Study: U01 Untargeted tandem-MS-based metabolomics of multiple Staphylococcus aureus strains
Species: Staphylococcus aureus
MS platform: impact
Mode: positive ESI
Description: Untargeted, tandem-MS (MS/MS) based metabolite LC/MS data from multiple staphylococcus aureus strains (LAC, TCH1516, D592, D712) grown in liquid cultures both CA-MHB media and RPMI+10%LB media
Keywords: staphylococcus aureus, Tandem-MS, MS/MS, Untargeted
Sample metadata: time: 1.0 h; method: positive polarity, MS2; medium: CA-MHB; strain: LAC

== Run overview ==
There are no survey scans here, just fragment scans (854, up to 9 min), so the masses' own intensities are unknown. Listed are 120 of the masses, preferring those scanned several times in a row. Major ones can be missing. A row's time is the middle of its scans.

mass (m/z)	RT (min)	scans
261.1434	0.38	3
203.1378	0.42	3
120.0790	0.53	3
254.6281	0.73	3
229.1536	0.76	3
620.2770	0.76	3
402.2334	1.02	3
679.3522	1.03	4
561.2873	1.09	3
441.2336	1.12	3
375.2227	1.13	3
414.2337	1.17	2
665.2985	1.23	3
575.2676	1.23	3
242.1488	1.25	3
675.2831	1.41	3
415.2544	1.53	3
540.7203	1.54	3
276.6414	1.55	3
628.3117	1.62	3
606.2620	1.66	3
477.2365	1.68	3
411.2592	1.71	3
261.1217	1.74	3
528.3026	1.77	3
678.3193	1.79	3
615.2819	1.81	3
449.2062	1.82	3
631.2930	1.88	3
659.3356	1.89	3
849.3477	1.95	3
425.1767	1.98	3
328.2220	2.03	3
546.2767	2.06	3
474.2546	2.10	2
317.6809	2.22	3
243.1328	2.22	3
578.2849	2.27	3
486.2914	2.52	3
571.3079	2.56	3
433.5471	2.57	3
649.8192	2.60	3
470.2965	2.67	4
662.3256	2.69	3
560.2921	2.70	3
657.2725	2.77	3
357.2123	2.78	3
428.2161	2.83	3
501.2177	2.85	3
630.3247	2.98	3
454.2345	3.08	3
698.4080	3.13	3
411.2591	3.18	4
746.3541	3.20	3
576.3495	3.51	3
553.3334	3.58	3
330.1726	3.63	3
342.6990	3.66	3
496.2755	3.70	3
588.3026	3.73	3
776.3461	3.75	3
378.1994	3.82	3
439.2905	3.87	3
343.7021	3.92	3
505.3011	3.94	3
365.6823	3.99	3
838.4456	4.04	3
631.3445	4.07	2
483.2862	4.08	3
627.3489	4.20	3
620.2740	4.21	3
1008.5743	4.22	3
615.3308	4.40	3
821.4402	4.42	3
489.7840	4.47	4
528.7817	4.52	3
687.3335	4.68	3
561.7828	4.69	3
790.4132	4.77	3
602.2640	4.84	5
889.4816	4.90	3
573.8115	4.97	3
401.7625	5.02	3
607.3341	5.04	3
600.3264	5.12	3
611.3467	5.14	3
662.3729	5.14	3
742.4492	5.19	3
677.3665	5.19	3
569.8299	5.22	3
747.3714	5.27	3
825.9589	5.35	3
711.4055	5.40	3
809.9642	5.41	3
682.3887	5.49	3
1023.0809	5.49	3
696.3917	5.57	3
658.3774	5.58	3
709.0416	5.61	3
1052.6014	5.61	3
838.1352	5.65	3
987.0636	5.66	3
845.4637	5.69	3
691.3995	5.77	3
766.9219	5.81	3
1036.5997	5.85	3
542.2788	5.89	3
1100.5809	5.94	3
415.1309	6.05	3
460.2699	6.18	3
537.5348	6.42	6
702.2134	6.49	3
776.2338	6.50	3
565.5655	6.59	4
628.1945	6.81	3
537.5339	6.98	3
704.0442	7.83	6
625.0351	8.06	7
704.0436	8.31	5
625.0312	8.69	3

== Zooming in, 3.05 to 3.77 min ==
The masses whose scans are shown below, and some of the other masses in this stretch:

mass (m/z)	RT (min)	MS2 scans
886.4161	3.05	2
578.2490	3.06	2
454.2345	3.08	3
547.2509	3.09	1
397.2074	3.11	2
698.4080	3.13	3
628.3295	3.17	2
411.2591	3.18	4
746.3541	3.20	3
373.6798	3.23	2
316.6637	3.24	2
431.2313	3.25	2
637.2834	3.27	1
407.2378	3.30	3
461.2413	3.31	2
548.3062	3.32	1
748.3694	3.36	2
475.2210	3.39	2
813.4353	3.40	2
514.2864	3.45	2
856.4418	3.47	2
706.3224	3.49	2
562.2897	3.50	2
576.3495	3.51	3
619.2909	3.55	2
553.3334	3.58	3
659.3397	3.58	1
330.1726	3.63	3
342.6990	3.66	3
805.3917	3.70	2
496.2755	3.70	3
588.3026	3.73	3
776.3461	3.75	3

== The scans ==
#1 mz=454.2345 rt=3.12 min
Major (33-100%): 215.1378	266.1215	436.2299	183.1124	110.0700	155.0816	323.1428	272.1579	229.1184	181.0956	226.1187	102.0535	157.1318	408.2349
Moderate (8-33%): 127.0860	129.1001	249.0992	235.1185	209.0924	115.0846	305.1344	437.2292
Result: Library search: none. No formula scored well. Low-mass fragments fit 115.0846 C5H11N2O+, 102.0535 C4H8NO2+.

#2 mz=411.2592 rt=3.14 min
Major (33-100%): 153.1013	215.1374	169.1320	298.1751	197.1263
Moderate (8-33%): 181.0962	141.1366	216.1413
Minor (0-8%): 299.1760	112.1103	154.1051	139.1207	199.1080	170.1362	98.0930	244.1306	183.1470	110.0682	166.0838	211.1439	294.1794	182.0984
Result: Likely formula C20H34N4O5 ([M+H]+, ion C20H35N4O5+).
Fragment ions: 112.1103: C7H14N+; 141.1366: C8H17N2+; 153.1013: C8H13N2O+; 169.1320: C9H17N2O+; 181.0962: C9H13N2O2+; 183.1470: C10H19N2O+; 197.1263: C10H17N2O2+; 199.1080: C9H15N2O3+; 215.1374: C10H19N2O3+; 298.1751: C14H24N3O4+

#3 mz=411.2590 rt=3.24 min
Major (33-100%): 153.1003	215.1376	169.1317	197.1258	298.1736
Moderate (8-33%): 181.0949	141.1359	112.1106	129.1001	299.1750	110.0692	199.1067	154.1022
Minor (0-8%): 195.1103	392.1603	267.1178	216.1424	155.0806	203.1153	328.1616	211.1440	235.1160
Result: Likely formula C20H34N4O5 ([M+H]+, ion C20H35N4O5+).
Fragment ions: 112.1106: C7H14N+; 153.1003: C8H13N2O+; 155.0806: C7H11N2O2+; 169.1317: C9H17N2O+; 181.0949: C9H13N2O2+; 195.1103: C10H15N2O2+; 197.1258: C10H17N2O2+; 199.1067: C9H15N2O3+; 203.1153: C12H15N2O+; 211.1440: C11H19N2O2+; 215.1376: C10H19N2O3+; 235.1160: C11H15N4O2+; 298.1736: C14H24N3O4+

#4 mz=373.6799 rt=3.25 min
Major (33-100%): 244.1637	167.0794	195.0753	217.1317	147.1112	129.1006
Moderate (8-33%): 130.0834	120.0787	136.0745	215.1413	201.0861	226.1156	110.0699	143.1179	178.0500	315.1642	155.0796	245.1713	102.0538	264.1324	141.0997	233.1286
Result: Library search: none. No formula scored well. Low-mass fragments fit 147.1112 C6H15N2O2+, 102.0538 C4H8NO2+.

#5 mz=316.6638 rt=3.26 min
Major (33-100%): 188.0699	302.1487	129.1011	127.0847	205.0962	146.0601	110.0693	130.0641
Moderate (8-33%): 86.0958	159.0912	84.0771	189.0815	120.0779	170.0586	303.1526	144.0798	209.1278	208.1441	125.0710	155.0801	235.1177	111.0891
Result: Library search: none. No formula scored well. Low-mass fragments fit 86.0958 C5H12N+.

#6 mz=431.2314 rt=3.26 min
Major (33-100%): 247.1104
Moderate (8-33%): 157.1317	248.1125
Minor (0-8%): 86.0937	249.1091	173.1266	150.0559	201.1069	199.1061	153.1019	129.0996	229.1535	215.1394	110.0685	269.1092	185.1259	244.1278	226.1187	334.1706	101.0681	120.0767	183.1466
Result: [M+H]+ of C19H34N4O5S; a weak lead is CCC(C)C(NC(=O)C(C)N)C(=O)N1CCCC1C(=O)NC(CCSC)C(=O)O or something close to it. Class: Polypeptides.
Ranked candidates for C19H34N4O5S [M+H]+: CCC(C)C(NC(=O)C(C)N)C(=O)N1CCCC1C(=O)NC(CCSC)C(=O)O, p=0.35; CSCCC(NC(=O)C1CCCN1C(=O)C(CC(C)C)NC(=O)C(C)N)C(=O)O, p=0.18; other, p=0.47
Fragment ions: 157.1317: C8H17N2O+; 247.1104: C10H19N2O3S+; 249.1091: C14H17O4+

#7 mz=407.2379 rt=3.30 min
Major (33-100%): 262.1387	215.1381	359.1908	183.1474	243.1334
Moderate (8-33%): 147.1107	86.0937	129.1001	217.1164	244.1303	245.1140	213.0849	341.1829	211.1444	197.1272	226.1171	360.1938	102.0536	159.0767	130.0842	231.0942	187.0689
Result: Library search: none. Tentative formulas, best first: C18H35N2O8+ 0.17. Low-mass fragments fit 147.1107 C6H15N2O2+, 102.0536 C4H8NO2+.

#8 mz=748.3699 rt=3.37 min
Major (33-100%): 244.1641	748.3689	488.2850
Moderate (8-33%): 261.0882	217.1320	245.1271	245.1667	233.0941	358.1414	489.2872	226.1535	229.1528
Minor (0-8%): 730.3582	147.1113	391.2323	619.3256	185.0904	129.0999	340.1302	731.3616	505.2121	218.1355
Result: Likely CSCCC(NC(=O)C(N)CCC(=O)O)C(=O)N1CCCC1C(=O)NC(Cc1ccccc1)C(=O)N1CCCC1C(=O)NC(CCCCN)C(=O)O or a close isomer (C35H53N7O9S, [M+H]+). Class: Polypeptides.
Fragment ions: 147.1113: C6H15N2O2+; 185.0904: C8H13N2O3+; 217.1320: C13H17N2O+; 226.1535: C11H20N3O2+; 229.1528: C11H21N2O3+; 244.1641: C11H22N3O3+; 245.1271: C14H17N2O2+; 730.3582: C35H52N7O8S+; 748.3689: precursor

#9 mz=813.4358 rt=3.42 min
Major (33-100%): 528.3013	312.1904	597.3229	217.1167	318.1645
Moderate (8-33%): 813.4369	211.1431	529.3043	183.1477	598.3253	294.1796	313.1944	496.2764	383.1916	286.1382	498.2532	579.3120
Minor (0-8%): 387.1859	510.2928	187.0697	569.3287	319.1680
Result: Likely formula C36H60N8O13 ([M+H]+, ion C36H61N8O13+).
Fragment ions: 183.1477: C10H19N2O+; 187.0697: C7H11N2O4+; 211.1431: C11H19N2O2+; 294.1796: C15H24N3O3+; 813.4369: precursor

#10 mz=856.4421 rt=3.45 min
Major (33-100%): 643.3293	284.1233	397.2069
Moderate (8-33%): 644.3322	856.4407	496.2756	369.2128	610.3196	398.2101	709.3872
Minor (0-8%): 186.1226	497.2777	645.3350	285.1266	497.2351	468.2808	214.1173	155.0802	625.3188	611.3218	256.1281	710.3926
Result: Likely formula C37H61N9O14 ([M+H]+, ion C37H62N9O14+).
Ranked candidates for C37H61N9O14 [M+H]+: CCC(C)C(NC(=O)C(CCC(=O)O)NC(=O)CNC(=O)C1CCCN1C(=O)C(NC(=O)C(N)CC(N)=O)C(C)C)C(=O)NC(C(=O)NC(CCC(=O)O)C(=O)O)C(C)C (in silico), p=0.07; CC(C)CC(NC(=O)C(CCC(=O)O)NC(=O)CNC(=O)C1CCCN1C(=O)C(NC(=O)C(N)CC(N)=O)C(C)C)C(=O)NC(C(=O)NC(CCC(=O)O)C(=O)O)C(C)C (in silico), p=0.04; other, p=0.89
Fragment ions: 155.0802: C7H11N2O2+; 186.1226: C8H16N3O2+; 214.1173: C9H16N3O3+; 856.4407: precursor

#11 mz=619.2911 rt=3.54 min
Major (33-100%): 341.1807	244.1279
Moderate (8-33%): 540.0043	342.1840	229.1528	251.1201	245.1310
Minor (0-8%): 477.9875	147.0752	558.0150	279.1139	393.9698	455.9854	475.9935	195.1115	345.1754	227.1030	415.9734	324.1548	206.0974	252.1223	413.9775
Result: Likely formula C29H42N6O7S ([M+H]+, ion C29H43N6O7S+).
Ranked candidates for C29H42N6O7S [M+H]+: CSCCC(N)C(=O)NC(Cc1ccccc1)C(=O)N1CCCC1C(=O)N1CCCC1C(=O)NC(CCC(N)=O)C(=O)O (in silico), p=0.19; other, p=0.81
Fragment ions: 147.0752: C5H11N2O3+; 229.1528: C11H21N2O3+; 244.1279: C10H18N3O4+; 251.1201: C13H19N2OS+

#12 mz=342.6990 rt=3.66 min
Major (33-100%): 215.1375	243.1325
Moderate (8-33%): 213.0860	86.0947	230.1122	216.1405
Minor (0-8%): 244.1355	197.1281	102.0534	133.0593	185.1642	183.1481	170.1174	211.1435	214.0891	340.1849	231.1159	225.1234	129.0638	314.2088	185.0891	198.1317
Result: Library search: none. No formula scored well. Low-mass fragments fit 102.0534 C4H8NO2+, 86.0947 C5H12N+.

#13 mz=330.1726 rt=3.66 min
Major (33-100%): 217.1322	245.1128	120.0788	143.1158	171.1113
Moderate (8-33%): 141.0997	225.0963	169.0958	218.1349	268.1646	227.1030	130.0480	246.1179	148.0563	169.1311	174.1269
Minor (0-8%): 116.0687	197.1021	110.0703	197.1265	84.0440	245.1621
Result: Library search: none. No formula scored well. Low-mass fragments fit 174.1269 C12H16N+, 116.0687 C5H10NO2+, 84.0440 C4H6NO+.

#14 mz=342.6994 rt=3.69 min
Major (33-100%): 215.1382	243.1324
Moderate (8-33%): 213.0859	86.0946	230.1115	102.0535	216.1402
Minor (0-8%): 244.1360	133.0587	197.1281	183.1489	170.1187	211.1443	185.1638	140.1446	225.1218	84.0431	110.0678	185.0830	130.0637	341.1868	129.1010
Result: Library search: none. No formula scored well. Low-mass fragments fit 102.0535 C4H8NO2+, 86.0946 C5H12N+.

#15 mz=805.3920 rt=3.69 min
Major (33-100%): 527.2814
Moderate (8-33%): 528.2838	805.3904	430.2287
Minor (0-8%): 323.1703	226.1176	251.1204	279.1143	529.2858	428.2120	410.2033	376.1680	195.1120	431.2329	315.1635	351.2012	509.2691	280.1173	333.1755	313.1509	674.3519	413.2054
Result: Likely formula C37H56N8O10S ([M+H]+, ion C37H57N8O10S+).
Ranked candidates for C37H56N8O10S [M+H]+: CSCCC(N)C(=O)NC(Cc1ccccc1)C(=O)N1CCCC1C(=O)N1CCCC1C(=O)NC(CCC(N)=O)C(=O)NC(CO)C(=O)NC(C(=O)O)C(C)C (in silico), p=0.21; other, p=0.79
Fragment ions: 226.1176: C10H16N3O3+; 805.3904: precursor

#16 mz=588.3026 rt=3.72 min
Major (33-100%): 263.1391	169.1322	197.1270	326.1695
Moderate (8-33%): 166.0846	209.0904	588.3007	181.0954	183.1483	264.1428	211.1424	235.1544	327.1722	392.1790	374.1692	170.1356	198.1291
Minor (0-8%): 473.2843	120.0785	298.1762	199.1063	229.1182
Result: Likely CC(C)C(NC(=O)C1CCCN1)C(=O)NC(CCC(=O)O)C(=O)N1CCCC1C(=O)NC(Cc1ccccc1)C(=O)O or a close isomer (C29H41N5O8, [M+H]+). Class: Polypeptides.
Fragment ions: 166.0846: C9H12NO2+; 169.1322: C9H17N2O+; 181.0954: C9H13N2O2+; 183.1483: C10H19N2O+; 197.1270: C10H17N2O2+; 209.0904: C10H13N2O3+; 211.1424: C11H19N2O2+; 263.1391: C14H19N2O3+; 326.1695: C15H24N3O5+; 374.1692: C19H24N3O5+; 588.3007: precursor

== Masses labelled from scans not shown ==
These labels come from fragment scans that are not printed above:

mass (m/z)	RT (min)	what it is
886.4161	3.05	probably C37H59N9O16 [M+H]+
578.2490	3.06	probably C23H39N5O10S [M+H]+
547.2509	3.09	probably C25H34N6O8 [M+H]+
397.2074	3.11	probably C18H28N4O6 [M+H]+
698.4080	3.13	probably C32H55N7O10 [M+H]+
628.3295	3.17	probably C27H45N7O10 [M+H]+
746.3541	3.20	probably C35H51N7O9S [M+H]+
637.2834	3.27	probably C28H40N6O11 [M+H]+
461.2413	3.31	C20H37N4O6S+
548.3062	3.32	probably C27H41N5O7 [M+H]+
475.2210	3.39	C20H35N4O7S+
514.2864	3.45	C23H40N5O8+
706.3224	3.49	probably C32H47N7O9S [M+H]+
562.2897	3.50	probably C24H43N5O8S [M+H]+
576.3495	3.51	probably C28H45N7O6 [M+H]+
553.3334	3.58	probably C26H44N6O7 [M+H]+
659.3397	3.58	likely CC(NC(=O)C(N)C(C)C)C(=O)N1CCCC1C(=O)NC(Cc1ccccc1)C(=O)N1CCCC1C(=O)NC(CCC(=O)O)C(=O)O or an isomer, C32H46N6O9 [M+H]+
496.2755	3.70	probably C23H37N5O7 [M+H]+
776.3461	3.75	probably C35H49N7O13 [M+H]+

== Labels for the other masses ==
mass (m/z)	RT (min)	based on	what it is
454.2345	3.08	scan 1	unassigned
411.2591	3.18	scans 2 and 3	probably C20H34N4O5 [M+H]+
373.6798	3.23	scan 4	unassigned
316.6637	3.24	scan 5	unassigned
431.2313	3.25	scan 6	tentatively CCC(C)C(NC(=O)C(C)N)C(=O)N1CCCC1C(=O)NC(CCSC)C(=O)O or an isomer, C19H34N4O5S [M+H]+
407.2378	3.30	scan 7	unassigned
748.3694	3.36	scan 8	likely CSCCC(NC(=O)C(N)CCC(=O)O)C(=O)N1CCCC1C(=O)NC(Cc1ccccc1)C(=O)N1CCCC1C(=O)NC(CCCCN)C(=O)O or an isomer, C35H53N7O9S [M+H]+
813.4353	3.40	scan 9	probably C36H60N8O13 [M+H]+
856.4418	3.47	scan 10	probably C37H61N9O14 [M+H]+
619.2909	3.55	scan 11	probably C29H42N6O7S [M+H]+
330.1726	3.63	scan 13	unassigned
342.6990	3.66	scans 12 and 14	unassigned
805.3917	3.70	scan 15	probably C37H56N8O10S [M+H]+
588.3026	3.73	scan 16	likely CC(C)C(NC(=O)C1CCCN1)C(=O)NC(CCC(=O)O)C(=O)N1CCCC1C(=O)NC(Cc1ccccc1)C(=O)O or an isomer, C29H41N5O8 [M+H]+